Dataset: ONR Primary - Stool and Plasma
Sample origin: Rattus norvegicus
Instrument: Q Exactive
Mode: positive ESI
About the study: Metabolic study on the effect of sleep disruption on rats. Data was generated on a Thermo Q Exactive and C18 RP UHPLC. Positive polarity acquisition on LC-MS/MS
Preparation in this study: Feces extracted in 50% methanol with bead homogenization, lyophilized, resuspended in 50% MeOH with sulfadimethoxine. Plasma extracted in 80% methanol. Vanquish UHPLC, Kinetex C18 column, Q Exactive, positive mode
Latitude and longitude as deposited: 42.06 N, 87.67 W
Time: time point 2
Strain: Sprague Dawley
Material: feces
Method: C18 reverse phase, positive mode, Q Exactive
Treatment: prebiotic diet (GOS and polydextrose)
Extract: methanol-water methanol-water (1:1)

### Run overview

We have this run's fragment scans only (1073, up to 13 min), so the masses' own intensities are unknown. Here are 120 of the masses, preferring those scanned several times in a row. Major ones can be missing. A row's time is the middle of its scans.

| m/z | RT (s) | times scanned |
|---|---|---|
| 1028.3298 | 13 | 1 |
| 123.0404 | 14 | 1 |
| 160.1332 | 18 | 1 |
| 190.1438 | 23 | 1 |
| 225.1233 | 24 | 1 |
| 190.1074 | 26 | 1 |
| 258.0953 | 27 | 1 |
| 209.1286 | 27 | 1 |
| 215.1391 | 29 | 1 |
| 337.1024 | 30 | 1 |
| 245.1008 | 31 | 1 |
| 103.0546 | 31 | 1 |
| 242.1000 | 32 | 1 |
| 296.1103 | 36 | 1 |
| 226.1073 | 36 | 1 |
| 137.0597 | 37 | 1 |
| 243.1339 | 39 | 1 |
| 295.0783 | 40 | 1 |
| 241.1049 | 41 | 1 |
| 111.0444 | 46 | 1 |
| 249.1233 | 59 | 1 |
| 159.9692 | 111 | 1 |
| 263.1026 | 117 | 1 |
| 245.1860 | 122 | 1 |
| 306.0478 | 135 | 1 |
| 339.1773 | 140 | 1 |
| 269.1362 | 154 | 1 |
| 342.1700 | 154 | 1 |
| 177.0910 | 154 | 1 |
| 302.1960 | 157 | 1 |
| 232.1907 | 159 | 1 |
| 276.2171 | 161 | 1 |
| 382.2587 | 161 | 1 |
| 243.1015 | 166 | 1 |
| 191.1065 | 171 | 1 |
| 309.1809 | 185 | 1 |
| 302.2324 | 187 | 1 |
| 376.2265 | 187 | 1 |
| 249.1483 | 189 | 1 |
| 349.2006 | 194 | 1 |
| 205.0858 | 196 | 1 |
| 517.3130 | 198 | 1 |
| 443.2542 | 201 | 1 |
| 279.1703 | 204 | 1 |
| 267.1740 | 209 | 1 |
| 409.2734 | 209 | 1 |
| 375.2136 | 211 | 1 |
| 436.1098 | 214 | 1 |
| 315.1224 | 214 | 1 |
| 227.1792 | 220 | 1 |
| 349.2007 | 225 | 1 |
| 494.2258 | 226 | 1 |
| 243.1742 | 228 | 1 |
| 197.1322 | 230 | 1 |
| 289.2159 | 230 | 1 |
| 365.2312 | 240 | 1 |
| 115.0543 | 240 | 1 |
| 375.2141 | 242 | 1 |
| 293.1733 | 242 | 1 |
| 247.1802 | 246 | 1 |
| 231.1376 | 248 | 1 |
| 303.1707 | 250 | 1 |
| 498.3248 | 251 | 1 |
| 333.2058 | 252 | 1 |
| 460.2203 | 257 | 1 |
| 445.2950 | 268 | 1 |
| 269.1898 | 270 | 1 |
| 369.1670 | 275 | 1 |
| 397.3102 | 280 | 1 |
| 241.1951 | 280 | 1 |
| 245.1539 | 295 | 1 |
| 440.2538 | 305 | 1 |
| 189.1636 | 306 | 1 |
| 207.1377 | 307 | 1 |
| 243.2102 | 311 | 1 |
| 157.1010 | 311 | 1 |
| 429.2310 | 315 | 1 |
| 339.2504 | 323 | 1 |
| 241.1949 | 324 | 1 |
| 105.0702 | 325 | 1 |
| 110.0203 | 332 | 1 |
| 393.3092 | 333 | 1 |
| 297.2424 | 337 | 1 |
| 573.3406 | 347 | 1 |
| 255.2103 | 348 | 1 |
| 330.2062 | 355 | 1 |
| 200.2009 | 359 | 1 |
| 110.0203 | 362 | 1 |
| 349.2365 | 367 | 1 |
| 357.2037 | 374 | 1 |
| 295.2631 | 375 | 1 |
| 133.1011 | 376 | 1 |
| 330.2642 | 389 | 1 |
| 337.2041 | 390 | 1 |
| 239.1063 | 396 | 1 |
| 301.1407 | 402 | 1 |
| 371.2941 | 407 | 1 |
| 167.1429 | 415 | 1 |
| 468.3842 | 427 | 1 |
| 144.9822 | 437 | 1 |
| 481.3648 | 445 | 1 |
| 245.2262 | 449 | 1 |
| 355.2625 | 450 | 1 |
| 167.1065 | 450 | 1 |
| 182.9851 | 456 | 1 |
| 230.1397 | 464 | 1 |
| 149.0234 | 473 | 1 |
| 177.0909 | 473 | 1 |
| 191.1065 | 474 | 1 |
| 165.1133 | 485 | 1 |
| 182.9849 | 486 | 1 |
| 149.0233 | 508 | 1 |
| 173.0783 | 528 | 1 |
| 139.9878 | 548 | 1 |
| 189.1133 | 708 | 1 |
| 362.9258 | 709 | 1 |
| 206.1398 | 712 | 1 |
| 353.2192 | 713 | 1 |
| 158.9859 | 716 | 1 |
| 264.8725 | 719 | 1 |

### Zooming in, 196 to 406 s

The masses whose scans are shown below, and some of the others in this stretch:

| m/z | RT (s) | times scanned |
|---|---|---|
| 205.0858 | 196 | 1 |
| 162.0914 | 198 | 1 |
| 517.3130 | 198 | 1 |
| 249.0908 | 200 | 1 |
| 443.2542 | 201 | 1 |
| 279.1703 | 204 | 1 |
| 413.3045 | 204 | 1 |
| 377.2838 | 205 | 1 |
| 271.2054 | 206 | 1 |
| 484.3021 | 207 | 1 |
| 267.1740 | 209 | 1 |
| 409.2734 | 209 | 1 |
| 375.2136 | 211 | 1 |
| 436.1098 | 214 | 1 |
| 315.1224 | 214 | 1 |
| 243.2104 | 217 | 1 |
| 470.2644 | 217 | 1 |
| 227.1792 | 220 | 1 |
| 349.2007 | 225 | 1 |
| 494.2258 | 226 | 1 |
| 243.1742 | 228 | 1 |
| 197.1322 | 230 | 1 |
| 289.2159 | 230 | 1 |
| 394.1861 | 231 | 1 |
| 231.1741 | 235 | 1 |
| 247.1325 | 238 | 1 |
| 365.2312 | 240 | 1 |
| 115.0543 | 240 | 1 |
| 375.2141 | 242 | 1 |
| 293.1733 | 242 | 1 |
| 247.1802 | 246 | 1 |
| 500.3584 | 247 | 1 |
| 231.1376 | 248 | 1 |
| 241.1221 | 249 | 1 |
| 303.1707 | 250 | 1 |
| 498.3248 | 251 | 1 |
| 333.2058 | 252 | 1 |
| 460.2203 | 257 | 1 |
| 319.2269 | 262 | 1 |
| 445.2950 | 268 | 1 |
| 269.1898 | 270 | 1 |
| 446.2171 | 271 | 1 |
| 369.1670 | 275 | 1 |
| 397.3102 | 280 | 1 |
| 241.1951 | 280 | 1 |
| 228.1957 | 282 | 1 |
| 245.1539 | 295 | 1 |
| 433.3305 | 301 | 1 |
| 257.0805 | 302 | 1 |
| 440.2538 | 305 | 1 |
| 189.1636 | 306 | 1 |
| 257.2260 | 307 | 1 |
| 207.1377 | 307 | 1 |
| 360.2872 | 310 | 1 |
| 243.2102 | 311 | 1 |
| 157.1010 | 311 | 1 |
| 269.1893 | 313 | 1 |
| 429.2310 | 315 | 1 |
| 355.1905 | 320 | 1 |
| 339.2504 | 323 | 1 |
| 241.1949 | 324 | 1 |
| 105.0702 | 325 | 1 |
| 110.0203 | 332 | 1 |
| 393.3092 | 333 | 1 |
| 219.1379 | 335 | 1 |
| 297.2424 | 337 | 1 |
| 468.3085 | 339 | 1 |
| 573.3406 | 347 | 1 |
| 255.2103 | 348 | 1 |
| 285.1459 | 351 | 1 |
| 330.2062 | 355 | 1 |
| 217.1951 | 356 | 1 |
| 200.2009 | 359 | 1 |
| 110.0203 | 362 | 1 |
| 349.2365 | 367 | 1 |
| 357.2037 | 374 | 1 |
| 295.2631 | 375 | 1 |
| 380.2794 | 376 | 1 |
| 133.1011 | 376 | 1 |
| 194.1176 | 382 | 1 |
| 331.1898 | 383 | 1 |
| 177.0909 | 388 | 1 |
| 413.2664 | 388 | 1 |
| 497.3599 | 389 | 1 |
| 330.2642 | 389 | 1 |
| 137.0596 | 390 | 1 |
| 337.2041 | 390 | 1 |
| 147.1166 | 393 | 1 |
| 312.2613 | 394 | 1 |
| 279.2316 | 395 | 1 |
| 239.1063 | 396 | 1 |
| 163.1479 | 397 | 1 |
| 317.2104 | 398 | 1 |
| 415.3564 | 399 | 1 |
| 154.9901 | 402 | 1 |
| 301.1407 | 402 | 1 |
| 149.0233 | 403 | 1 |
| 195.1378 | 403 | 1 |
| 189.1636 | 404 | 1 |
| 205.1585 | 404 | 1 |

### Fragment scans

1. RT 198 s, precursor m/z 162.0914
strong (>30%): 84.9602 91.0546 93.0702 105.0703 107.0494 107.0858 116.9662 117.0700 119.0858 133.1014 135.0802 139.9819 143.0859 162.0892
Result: Ion formula C10H12NO+; adduct and structure open. Confidence 0.94.
Annotated peaks: 135.0802 = C9H11O+ loss of HCN; 119.0858 = C9H11+ loss of HNCO; 117.0700 = C9H9+ loss of CH3NO; 107.0858 = C8H11+ loss of C2HNO; 107.0494 = C7H7O+ loss of C3H5N; 105.0703 = C8H9+ loss of C2H3NO; 93.0702 = C7H9+ loss of C3H3NO; 91.0546 = C7H7+ loss of C3H5NO

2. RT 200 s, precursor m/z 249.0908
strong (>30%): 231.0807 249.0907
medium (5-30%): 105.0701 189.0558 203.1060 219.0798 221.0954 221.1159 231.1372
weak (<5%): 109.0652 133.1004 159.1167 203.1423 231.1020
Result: Ion formula C17H13O2+; adduct and structure open. Confidence 0.97.
Annotated peaks: 249.0907 = C17H13O2+ (precursor); 231.0807 = C17H11O+ loss of H2O; 221.0954 = C16H13O+ loss of CO; 219.0798 = C16H11O+ loss of CH2O

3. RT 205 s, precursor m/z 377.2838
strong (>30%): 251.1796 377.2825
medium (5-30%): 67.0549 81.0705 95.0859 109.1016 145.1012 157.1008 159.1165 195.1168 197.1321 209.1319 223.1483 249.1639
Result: Ion C27H37O+, likely [M+H-2H2O]+ of C27H40O3; structure open. Confidence 0.72. Class: Steroids and steroid derivatives.
Annotated peaks: 377.2825 = C27H37O+ (precursor); 251.1796 = C19H23+; 249.1639 = C19H21+; 223.1483 = C17H19+; 209.1319 = C16H17+; 197.1321 = C15H17+; 195.1168 = C15H15+; 159.1165 = C12H15+; 157.1008 = C12H13+; 145.1012 = C11H13+; 109.1016 = C8H13+; 95.0859 = C7H11+; 81.0705 = C6H9+; 67.0549 = C5H7+
Chance of each structure for C27H40O3 [M+H-2H2O]+: Calcipotriol, C=C1C(=CC=C2CCCC3(C)C2CCC3C(C)C=CC(O)C2CC2)CC(O)CC1O: 0.37; CC(C=CC(O)C1CC1)C1CCC2C3=CC=C4CC(O)CC(O)C4(C)C3CCC21C: 0.16; not listed: 0.47

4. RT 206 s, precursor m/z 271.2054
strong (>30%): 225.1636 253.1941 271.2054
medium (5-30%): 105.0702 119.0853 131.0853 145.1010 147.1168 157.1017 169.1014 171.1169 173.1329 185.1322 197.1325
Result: Tentatively Dehydroepiandrosterone, CC12CCC3C(CC=C4CC(O)CCC43C)C1CCC2=O (C19H28O2, [M+H-H2O]+). Confidence 0.61.
Annotated peaks: 271.2054 = C19H27O+ (precursor); 225.1636 = C17H21+ loss of C2H6O; 197.1325 = C15H17+ loss of C4H10O; 185.1322 = C14H17+ loss of C5H10O; 173.1329 = C13H17+ loss of C6H10O; 171.1169 = C13H15+; 169.1014 = C13H13+; 157.1017 = C12H13+; 147.1168 = C11H15+; 145.1010 = C11H13+; 131.0853 = C10H11+; 119.0853 = C9H11+; 105.0702 = C8H9+
Chance of each structure: Dehydroepiandrosterone, CC12CCC3C(CC=C4CC(O)CCC43C)C1CCC2=O as [M+H-H2O]+: 0.61; 5alpha-Androstan-3,7-Dione, CC12CCCC1C1C(=O)CC3CC(=O)CCC3(C)C1CC2 as [M+H-H2O]+: 0.05; CC12CCCCC1=CCC1C2=CCC2(C)C(=O)CCC12 as [M+H]+: 0.05; CC12CCC3C(C(=O)CC4CCCCC43C)C1CCC2=O as [M+H-H2O]+: 0.04; CC12CCC3C(CCC4CCC(=O)CC43C)C1CCC2=O as [M+H-H2O]+: 0.03; not listed: 0.22

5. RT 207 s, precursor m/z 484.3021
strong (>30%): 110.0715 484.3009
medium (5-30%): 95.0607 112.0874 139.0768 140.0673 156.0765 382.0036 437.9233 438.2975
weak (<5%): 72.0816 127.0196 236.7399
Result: Ion C24H42N3O7+, likely [M+H]+ of C24H41N3O7; structure open. Confidence 0.80. Class: Carboxylic acids and derivatives.
Annotated peaks: 484.3009 = C24H42N3O7+ (precursor); 438.2975 = C23H40N3O5+ loss of CH2O2; 156.0765 = C6H10N3O2+; 112.0874 = C5H10N3+; 110.0715 = C5H8N3+; 95.0607 = C5H7N2+; 72.0816 = C4H10N+
Chance of each structure for C24H41N3O7 [M+H]+: CC(CCCCCCCCCC(=O)NC(Cc1cnc[nH]1)C(=O)O)OC1OC(C)C(O)CC1O (in silico): 0.11; not listed: 0.89

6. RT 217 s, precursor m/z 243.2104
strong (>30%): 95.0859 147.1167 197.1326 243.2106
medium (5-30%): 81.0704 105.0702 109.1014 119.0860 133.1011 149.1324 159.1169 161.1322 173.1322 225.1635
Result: Best ion formula, uncertain: C18H27+. Confidence 0.78.
Annotated peaks: 243.2106 = C18H27+ (precursor); 173.1322 = C13H17+ loss of C5H10; 161.1322 = C12H17+ loss of C6H10; 159.1169 = C12H15+ loss of C6H12; 149.1324 = C11H17+ loss of C7H10; 147.1167 = C11H15+ loss of C7H12; 133.1011 = C10H13+; 119.0860 = C9H11+; 109.1014 = C8H13+; 105.0702 = C8H9+; 95.0859 = C7H11+; 81.0704 = C6H9+

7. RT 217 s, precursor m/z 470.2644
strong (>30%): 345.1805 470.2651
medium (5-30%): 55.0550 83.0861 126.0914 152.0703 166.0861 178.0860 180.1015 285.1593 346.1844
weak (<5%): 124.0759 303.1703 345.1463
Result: Ion formula C26H36N3O5+; adduct and structure open. Possibly formed in the source. Confidence 0.91.
Annotated peaks: 470.2651 = C26H36N3O5+ (precursor); 345.1805 = C19H25N2O4+; 285.1593 = C17H21N2O2+; 180.1015 = C10H14NO2+; 178.0860 = C10H12NO2+; 166.0861 = C9H12NO2+; 152.0703 = C8H10NO2+; 126.0914 = C7H12NO+; 83.0861 = C6H11+; 55.0550 = C4H7+

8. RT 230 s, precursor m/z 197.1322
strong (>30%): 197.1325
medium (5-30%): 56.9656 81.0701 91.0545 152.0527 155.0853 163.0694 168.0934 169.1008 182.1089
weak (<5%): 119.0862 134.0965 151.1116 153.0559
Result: Best ion formula, uncertain: C15H17+. Possibly formed in the source. Confidence 0.82.
Annotated peaks: 197.1325 = C15H17+ (precursor); 182.1089 = C14H14+•; 169.1008 = C13H13+ loss of C2H4; 168.0934 = C13H12+•; 155.0853 = C12H11+ loss of C3H6; 119.0862 = C9H11+ loss of C6H6; 91.0545 = C7H7+; 81.0701 = C6H9+

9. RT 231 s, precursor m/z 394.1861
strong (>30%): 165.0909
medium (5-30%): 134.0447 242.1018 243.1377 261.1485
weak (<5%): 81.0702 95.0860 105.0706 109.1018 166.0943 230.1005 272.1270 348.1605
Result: Ion formula C20H28NO7+; adduct and structure open. Confidence 0.99. Class: Carboxylic acids and derivatives.
Annotated peaks: 261.1485 = C16H21O3+; 243.1377 = C16H19O2+; 242.1018 = C11H16NO5+; 165.0909 = C10H13O2+; 134.0447 = C4H8NO4+; 105.0706 = C8H9+; 81.0702 = C6H9+

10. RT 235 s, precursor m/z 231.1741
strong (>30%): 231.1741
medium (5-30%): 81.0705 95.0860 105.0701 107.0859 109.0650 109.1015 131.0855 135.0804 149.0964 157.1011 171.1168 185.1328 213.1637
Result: Ion formula C16H23O+; adduct and structure open. Confidence 1.00.
Annotated peaks: 231.1741 = C16H23O+ (precursor); 213.1637 = C16H21+ loss of H2O; 185.1328 = C14H17+ loss of C2H6O; 171.1168 = C13H15+ loss of C3H8O; 157.1011 = C12H13+ loss of C4H10O; 149.0964 = C10H13O+ loss of C6H10; 135.0804 = C9H11O+ loss of C7H12; 131.0855 = C10H11+; 109.1015 = C8H13+; 109.0650 = C7H9O+; 107.0859 = C8H11+; 105.0701 = C8H9+; 95.0860 = C7H11+; 81.0705 = C6H9+

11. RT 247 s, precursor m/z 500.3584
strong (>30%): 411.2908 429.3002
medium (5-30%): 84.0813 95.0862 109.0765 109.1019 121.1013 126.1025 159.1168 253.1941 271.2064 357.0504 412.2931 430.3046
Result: Ion C27H50NO7+, likely [M+NH4]+ of C27H46O7; structure open. Confidence 0.92. Class: Steroids and steroid derivatives.
Annotated peaks: 429.3002 = C27H41O4+; 411.2908 = C27H39O3+; 271.2064 = C19H27O+; 159.1168 = C12H15+; 121.1013 = C9H13+; 109.1019 = C8H13+; 95.0862 = C7H11+

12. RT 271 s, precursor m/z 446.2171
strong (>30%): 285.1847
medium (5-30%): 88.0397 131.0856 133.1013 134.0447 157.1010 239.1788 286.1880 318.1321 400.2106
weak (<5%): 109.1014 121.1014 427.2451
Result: Ion C24H32NO7+, likely [M+H]+ of C24H31NO7; structure open. Confidence 0.91.
Annotated peaks: 285.1847 = C19H25O2+; 239.1788 = C18H23+; 157.1010 = C12H13+; 134.0447 = C4H8NO4+; 133.1013 = C10H13+; 131.0856 = C10H11+; 88.0397 = C3H6NO2+

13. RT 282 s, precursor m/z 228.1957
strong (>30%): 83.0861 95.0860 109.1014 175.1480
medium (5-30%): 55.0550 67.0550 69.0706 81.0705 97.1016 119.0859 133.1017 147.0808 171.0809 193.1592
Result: Ion formula C13H26NO2+; adduct and structure open. Confidence 1.00.
Annotated peaks: 193.1592 = C13H21O+ loss of H2O + NH3; 175.1480 = C13H19+ loss of 2 H2O + NH3; 133.1017 = C10H13+; 119.0859 = C9H11+; 109.1014 = C8H13+; 97.1016 = C7H13+; 95.0860 = C7H11+; 83.0861 = C6H11+; 81.0705 = C6H9+; 69.0706 = C5H9+; 67.0550 = C5H7+; 55.0550 = C4H7+

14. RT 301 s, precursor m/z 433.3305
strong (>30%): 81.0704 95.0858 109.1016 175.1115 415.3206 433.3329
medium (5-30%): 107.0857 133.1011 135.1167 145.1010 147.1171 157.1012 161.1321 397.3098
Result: Level 3: related to the [M+H-H2O]+ ion of ChenoDeoxyCholic acid, CC(CCC(=O)O)C1CCC2C3C(O)CC4CC(O)CCC4(C)C3CCC12C, with +C3H6O (+58.0419 Da). That gives C27H45O4+. The scaffold is a hypothesis.
Annotated peaks: 433.3329 = C27H45O4+ (precursor); 415.3206 = C27H43O3+ loss of H2O; 397.3098 = C27H41O2+ loss of 2 H2O; 175.1115 = C12H15O+; 161.1321 = C12H17+; 157.1012 = C12H13+; 147.1171 = C11H15+; 145.1010 = C11H13+; 135.1167 = C10H15+; 133.1011 = C10H13+; 109.1016 = C8H13+; 107.0857 = C8H11+; 95.0858 = C7H11+; 81.0704 = C6H9+

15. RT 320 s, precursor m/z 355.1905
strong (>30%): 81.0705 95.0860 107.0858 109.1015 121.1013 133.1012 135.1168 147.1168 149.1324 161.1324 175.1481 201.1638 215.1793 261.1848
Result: Formula only (level 4): ion C22H27O4+; adduct uncertain.
Annotated peaks: 215.1793 = C16H23+; 201.1638 = C15H21+; 175.1481 = C13H19+; 161.1324 = C12H17+; 149.1324 = C11H17+; 147.1168 = C11H15+; 135.1168 = C10H15+; 133.1012 = C10H13+; 121.1013 = C9H13+; 109.1015 = C8H13+; 107.0858 = C8H11+; 95.0860 = C7H11+; 81.0705 = C6H9+

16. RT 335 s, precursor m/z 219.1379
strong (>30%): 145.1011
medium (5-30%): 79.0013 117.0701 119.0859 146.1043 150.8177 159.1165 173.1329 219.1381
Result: Ion C14H19O2+, likely [M+H]+ of C14H18O2; structure open. Confidence 0.80.
Annotated peaks: 219.1381 = C14H19O2+ (precursor); 173.1329 = C13H17+ loss of CH2O2; 159.1165 = C12H15+ loss of C2H4O2; 145.1011 = C11H13+ loss of C3H6O2; 119.0859 = C9H11+; 117.0701 = C9H9+
Chance of each structure for C14H18O2 [M+H]+: 11beta,13-dihydrocostunolide, CC1=C2C(=CCC1)CCC1C(C)C(=O)OC21: 0.25; not listed: 0.75

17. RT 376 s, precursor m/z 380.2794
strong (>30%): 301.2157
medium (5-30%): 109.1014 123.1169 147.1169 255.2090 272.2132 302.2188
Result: Ion formula C22H38NO4+; adduct and structure open. Confidence 0.97.
Annotated peaks: 301.2157 = C20H29O2+; 272.2132 = C19H28O+•; 147.1169 = C11H15+; 123.1169 = C9H15+; 109.1014 = C8H13+

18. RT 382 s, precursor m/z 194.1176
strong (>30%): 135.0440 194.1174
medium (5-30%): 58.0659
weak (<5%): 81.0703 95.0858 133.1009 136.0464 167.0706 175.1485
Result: Ion formula C11H16NO2+; adduct and structure open. Confidence 1.00.
Annotated peaks: 194.1174 = C11H16NO2+ (precursor); 135.0440 = C8H7O2+ loss of C3H9N; 58.0659 = C3H8N+

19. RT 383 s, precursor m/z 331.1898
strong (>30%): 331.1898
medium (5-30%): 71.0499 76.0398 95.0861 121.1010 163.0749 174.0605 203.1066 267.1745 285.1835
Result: Best ion formula, uncertain: C20H27O4+. Confidence 0.87.
Annotated peaks: 331.1898 = C20H27O4+ (precursor); 267.1745 = C19H23O+ loss of CH2O2 + H2O; 203.1066 = C13H15O2+; 163.0749 = C10H11O2+; 121.1010 = C9H13+; 95.0861 = C7H11+; 71.0499 = C4H7O+

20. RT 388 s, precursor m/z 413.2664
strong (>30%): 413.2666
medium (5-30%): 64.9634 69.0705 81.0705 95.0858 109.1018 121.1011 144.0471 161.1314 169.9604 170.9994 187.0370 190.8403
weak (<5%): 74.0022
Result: Best ion formula, uncertain: C24H38NaO4+. Confidence 0.65.
Annotated peaks: 413.2666 = C24H38NaO4+ (precursor); 187.0370 = C9H8NaO3+; 121.1011 = C9H13+; 109.1018 = C8H13+; 95.0858 = C7H11+; 81.0705 = C6H9+; 69.0705 = C5H9+

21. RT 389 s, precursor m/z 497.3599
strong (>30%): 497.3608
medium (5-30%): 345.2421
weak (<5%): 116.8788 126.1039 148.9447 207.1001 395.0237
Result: Best ion formula, uncertain: C30H50NaO4+. This scan alone may not settle the call. Confidence 0.80.
Annotated peaks: 497.3608 = C30H50NaO4+ (precursor); 345.2421 = C22H33O3+; 207.1001 = C10H16NaO3+
Chance of each structure for C30H50O4 [M+Na]+: Bryodulcosigenin, CC(CCC(O)C(C)(C)O)C1CCC2(C)C3CC=C4C(CCC(O)C4(C)C)C3(C)C(=O)CC12C: 0.30; not listed: 0.70

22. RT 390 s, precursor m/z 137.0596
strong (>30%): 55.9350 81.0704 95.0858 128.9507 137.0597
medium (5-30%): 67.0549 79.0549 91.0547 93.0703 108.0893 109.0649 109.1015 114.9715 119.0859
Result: Ion formula C8H9O2+; adduct and structure open.

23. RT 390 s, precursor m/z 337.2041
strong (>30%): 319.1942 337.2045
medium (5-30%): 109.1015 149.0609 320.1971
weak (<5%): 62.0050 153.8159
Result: Neutral losses: H2O to 319.1942. Ranked ion formulas (unconfirmed): C19H30ClN2O+ 0.55; C16H33O5S+ 0.10. Top candidate: [M+H]+ of C19H29ClN2O. Assuming C19H30ClN2O+: fragment formulas: 319.1942 C19H28ClN2+, 109.1015 C8H13+. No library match.

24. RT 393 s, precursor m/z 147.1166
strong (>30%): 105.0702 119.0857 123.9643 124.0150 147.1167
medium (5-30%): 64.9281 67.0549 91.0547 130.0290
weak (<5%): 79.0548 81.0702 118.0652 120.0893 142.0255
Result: Best ion formula, uncertain: C11H15+. This scan alone may not settle the call. Confidence 0.87.
Annotated peaks: 147.1167 = C11H15+ (precursor); 119.0857 = C9H11+ loss of C2H4; 105.0702 = C8H9+ loss of C3H6; 91.0547 = C7H7+ loss of C4H8; 81.0702 = C6H9+ loss of C5H6; 79.0548 = C6H7+ loss of C5H8; 67.0549 = C5H7+ loss of C6H8

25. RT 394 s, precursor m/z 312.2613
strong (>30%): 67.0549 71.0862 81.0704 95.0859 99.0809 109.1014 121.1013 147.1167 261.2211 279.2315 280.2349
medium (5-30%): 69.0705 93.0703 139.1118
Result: A weak lead: FA 18:2;O methyl ester, C19H34O3, [M+H]+. The selected precursor is its M+1 isotope peak. Confidence 0.60.

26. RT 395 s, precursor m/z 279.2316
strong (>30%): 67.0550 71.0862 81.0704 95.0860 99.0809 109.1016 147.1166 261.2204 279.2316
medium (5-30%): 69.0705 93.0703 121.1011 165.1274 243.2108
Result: Ion formula C18H31O2+; adduct and structure open. Confidence 1.00.
Annotated peaks: 279.2316 = C18H31O2+ (precursor); 243.2108 = C18H27+ loss of 2 H2O; 165.1274 = C11H17O+; 147.1166 = C11H15+; 121.1011 = C9H13+; 109.1016 = C8H13+; 99.0809 = C6H11O+; 95.0860 = C7H11+; 93.0703 = C7H9+; 81.0704 = C6H9+; 71.0862 = C5H11+; 69.0705 = C5H9+; 67.0550 = C5H7+

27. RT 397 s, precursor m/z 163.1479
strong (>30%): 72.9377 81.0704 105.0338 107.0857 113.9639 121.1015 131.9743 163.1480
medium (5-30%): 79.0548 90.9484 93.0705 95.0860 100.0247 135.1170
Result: Best ion formula, uncertain: C12H19+.

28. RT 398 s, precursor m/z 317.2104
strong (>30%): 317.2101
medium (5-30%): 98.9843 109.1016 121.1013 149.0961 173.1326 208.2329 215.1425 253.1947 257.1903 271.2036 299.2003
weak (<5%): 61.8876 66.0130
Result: Best ion formula, uncertain: C20H29O3+. Confidence 0.87.
Annotated peaks: 317.2101 = C20H29O3+ (precursor); 299.2003 = C20H27O2+ loss of H2O; 257.1903 = C18H25O+ loss of C2H4O2; 253.1947 = C19H25+ loss of CH2O2 + H2O; 215.1425 = C15H19O+; 173.1326 = C13H17+; 149.0961 = C10H13O+; 121.1013 = C9H13+; 109.1016 = C8H13+

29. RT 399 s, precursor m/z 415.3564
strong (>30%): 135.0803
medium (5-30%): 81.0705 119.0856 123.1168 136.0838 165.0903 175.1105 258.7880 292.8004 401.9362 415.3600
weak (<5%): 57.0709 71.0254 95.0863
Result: Best ion formula, uncertain: C28H47O2+. The call may need more than this one scan. Confidence 0.59.
Annotated peaks: 415.3600 = C28H47O2+ (precursor); 165.0903 = C10H13O2+; 135.0803 = C9H11O+; 123.1168 = C9H15+; 119.0856 = C9H11+; 95.0863 = C7H11+; 81.0705 = C6H9+; 57.0709 = C4H9+

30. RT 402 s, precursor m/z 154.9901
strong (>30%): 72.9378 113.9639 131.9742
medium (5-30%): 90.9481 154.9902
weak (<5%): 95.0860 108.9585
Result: Reads as inorganic or metal-containing ion. Confidence 0.80.

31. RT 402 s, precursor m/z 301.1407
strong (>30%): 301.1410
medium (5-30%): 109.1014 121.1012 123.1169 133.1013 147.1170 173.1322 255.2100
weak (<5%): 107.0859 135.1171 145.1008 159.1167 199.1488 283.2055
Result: Ion C16H22NaO4+, likely [M+Na]+ of C16H22O4; structure open. Confidence 0.74.
Annotated peaks: 301.1410 = C16H22NaO4+ (precursor); 199.1488 = C15H19+; 173.1322 = C13H17+; 159.1167 = C12H15+; 147.1170 = C11H15+; 145.1008 = C11H13+; 135.1171 = C10H15+; 133.1013 = C10H13+; 123.1169 = C9H15+; 121.1012 = C9H13+; 109.1014 = C8H13+; 107.0859 = C8H11+
Chance of each structure for C16H22O4 [M+Na]+: Dibutyl phthalate, CCCCOC(=O)c1ccccc1C(=O)OCCCC: 0.22; Diisobutyl phthalate, CC(C)COC(=O)c1ccccc1C(=O)OCC(C)C: 0.08; Dibutyl terephthalate, CCCCOC(=O)c1ccc(C(=O)OCCCC)cc1: 0.06; not listed: 0.64

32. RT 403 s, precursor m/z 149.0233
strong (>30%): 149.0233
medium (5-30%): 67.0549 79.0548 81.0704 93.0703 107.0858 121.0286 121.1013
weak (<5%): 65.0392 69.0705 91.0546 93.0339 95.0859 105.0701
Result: Ion formula C8H5O3+; adduct and structure open.

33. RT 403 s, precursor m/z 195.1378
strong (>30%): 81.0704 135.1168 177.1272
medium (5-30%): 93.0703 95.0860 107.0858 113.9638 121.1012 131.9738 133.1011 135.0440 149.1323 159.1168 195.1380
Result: Ion C12H19O2+, likely [M+H]+ of C12H18O2; structure open. Confidence 0.95.
Annotated peaks: 195.1380 = C12H19O2+ (precursor); 177.1272 = C12H17O+ loss of H2O; 159.1168 = C12H15+ loss of 2 H2O; 149.1323 = C11H17+ loss of CH2O2; 135.1168 = C10H15+ loss of C2H4O2; 133.1011 = C10H13+ loss of C2H6O2; 121.1012 = C9H13+ loss of C3H6O2; 107.0858 = C8H11+ loss of C4H8O2; 95.0860 = C7H11+; 93.0703 = C7H9+; 81.0704 = C6H9+

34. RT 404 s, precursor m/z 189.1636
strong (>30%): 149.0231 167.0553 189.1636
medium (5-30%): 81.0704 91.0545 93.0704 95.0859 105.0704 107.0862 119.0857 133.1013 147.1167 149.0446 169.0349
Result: Ion formula C14H21+; adduct and structure open. Confidence 0.95.
Annotated peaks: 189.1636 = C14H21+ (precursor); 147.1167 = C11H15+ loss of C3H6; 133.1013 = C10H13+ loss of C4H8; 119.0857 = C9H11+ loss of C5H10; 107.0862 = C8H11+ loss of C6H10; 105.0704 = C8H9+ loss of C6H12; 95.0859 = C7H11+ loss of C7H10; 93.0704 = C7H9+ loss of C7H12; 91.0545 = C7H7+ loss of C7H14; 81.0704 = C6H9+

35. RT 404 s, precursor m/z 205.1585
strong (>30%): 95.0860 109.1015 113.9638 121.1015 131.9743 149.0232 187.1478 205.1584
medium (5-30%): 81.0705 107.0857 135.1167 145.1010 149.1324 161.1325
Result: Ion formula C14H21O+; adduct and structure open. Confidence 0.99.
Annotated peaks: 205.1584 = C14H21O+ (precursor); 187.1478 = C14H19+ loss of H2O; 161.1325 = C12H17+ loss of C2H4O; 149.1324 = C11H17+ loss of C3H4O; 145.1010 = C11H13+ loss of C3H8O; 135.1167 = C10H15+ loss of C4H6O; 121.1015 = C9H13+ loss of C5H8O; 109.1015 = C8H13+ loss of C6H8O; 107.0857 = C8H11+ loss of C6H10O; 95.0860 = C7H11+; 81.0705 = C6H9+
Chance of each structure for C14H20O [M+H]+: 2-Benzylidene-1-heptanol, CCCCCC(=Cc1ccccc1)CO: 0.12; not listed: 0.88

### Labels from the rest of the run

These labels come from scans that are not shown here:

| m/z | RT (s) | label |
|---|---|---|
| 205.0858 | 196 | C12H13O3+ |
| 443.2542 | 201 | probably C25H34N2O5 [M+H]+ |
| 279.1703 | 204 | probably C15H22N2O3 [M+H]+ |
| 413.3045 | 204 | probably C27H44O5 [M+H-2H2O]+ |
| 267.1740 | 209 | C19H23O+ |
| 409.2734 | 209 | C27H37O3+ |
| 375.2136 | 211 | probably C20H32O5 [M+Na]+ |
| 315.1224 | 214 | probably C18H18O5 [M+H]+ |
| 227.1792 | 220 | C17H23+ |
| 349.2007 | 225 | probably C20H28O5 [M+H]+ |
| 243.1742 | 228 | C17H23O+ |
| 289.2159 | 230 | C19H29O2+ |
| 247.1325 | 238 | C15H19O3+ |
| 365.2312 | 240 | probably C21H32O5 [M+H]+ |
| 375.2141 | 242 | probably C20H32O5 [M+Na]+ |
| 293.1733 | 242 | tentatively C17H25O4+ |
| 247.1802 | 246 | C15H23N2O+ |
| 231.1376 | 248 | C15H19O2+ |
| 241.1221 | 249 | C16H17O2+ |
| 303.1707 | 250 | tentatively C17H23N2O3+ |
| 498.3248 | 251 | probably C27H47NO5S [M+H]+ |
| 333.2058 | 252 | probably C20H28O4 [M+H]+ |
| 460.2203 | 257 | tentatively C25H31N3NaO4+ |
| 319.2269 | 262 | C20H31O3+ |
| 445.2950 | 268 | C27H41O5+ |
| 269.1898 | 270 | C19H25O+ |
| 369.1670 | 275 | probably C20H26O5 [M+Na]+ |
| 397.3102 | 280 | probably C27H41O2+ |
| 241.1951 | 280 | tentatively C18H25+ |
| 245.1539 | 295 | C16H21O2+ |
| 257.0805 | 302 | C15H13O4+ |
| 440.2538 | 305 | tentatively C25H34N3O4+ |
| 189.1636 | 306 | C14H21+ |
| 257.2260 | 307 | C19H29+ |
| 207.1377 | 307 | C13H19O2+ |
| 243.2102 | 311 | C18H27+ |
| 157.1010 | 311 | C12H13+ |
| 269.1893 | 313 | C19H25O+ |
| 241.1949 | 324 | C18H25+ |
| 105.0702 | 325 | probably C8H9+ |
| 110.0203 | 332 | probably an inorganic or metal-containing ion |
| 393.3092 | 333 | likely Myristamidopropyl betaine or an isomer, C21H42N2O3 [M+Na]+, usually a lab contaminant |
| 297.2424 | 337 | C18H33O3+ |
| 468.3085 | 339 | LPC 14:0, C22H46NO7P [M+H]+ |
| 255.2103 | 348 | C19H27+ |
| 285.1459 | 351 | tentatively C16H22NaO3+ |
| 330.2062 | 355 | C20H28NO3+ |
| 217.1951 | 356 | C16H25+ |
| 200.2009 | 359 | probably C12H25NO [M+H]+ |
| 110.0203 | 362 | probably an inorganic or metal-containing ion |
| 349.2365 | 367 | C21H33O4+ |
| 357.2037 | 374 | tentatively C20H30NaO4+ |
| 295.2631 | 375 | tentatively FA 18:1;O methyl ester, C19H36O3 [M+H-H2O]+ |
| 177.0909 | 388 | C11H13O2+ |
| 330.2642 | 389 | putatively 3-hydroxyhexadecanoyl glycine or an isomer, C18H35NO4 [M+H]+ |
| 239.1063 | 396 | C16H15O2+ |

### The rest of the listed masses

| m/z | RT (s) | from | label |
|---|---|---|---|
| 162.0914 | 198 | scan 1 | C10H12NO+ |
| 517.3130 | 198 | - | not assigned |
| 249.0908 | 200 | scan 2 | C17H13O2+ |
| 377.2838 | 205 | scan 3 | probably C27H40O3 [M+H-2H2O]+ |
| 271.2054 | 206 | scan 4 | tentatively Dehydroepiandrosterone, C19H28O2 [M+H-H2O]+ |
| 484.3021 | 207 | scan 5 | probably C24H41N3O7 [M+H]+ |
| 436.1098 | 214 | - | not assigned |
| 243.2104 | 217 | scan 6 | tentatively C18H27+ |
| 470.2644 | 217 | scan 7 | probably C26H36N3O5+ |
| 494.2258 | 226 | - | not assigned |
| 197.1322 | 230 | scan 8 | tentatively C15H17+ |
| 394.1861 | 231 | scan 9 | C20H28NO7+ |
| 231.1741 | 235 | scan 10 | C16H23O+ |
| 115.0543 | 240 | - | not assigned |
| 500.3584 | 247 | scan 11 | probably C27H46O7 [M+NH4]+ |
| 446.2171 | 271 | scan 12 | probably C24H31NO7 [M+H]+ |
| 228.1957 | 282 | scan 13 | C13H26NO2+ |
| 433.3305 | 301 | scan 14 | C27H45O4+ |
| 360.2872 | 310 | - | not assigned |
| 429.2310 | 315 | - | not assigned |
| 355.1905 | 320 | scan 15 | C22H27O4+ |
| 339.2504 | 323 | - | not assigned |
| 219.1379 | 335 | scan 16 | probably C14H18O2 [M+H]+ |
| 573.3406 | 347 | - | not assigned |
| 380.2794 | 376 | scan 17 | C22H38NO4+ |
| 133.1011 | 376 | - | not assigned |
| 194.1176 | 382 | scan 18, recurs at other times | C11H16NO2+ (perhaps background, or a peak's tail) |
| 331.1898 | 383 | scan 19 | tentatively C20H27O4+ |
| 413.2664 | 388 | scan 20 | tentatively C24H38NaO4+ |
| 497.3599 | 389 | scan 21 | tentatively C30H50NaO4+ |
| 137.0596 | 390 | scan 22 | probably C8H9O2+ |
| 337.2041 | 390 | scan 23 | not assigned |
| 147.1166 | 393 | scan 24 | tentatively C11H15+ |
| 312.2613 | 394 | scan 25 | perhaps an isotope peak of C19H35O3+ |
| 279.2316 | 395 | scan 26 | C18H31O2+ |
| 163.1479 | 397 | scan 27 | tentatively C12H19+ |
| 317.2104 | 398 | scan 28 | tentatively C20H29O3+ |
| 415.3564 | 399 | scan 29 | tentatively C28H47O2+ |
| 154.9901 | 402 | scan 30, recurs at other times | probably an inorganic or metal-containing ion (perhaps background, or a peak's tail) |
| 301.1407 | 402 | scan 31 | probably C16H22O4 [M+Na]+ |
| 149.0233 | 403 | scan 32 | probably C8H5O3+ |
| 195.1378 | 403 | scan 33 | probably C12H18O2 [M+H]+ |
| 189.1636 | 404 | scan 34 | C14H21+ |
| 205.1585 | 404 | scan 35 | C14H21O+ |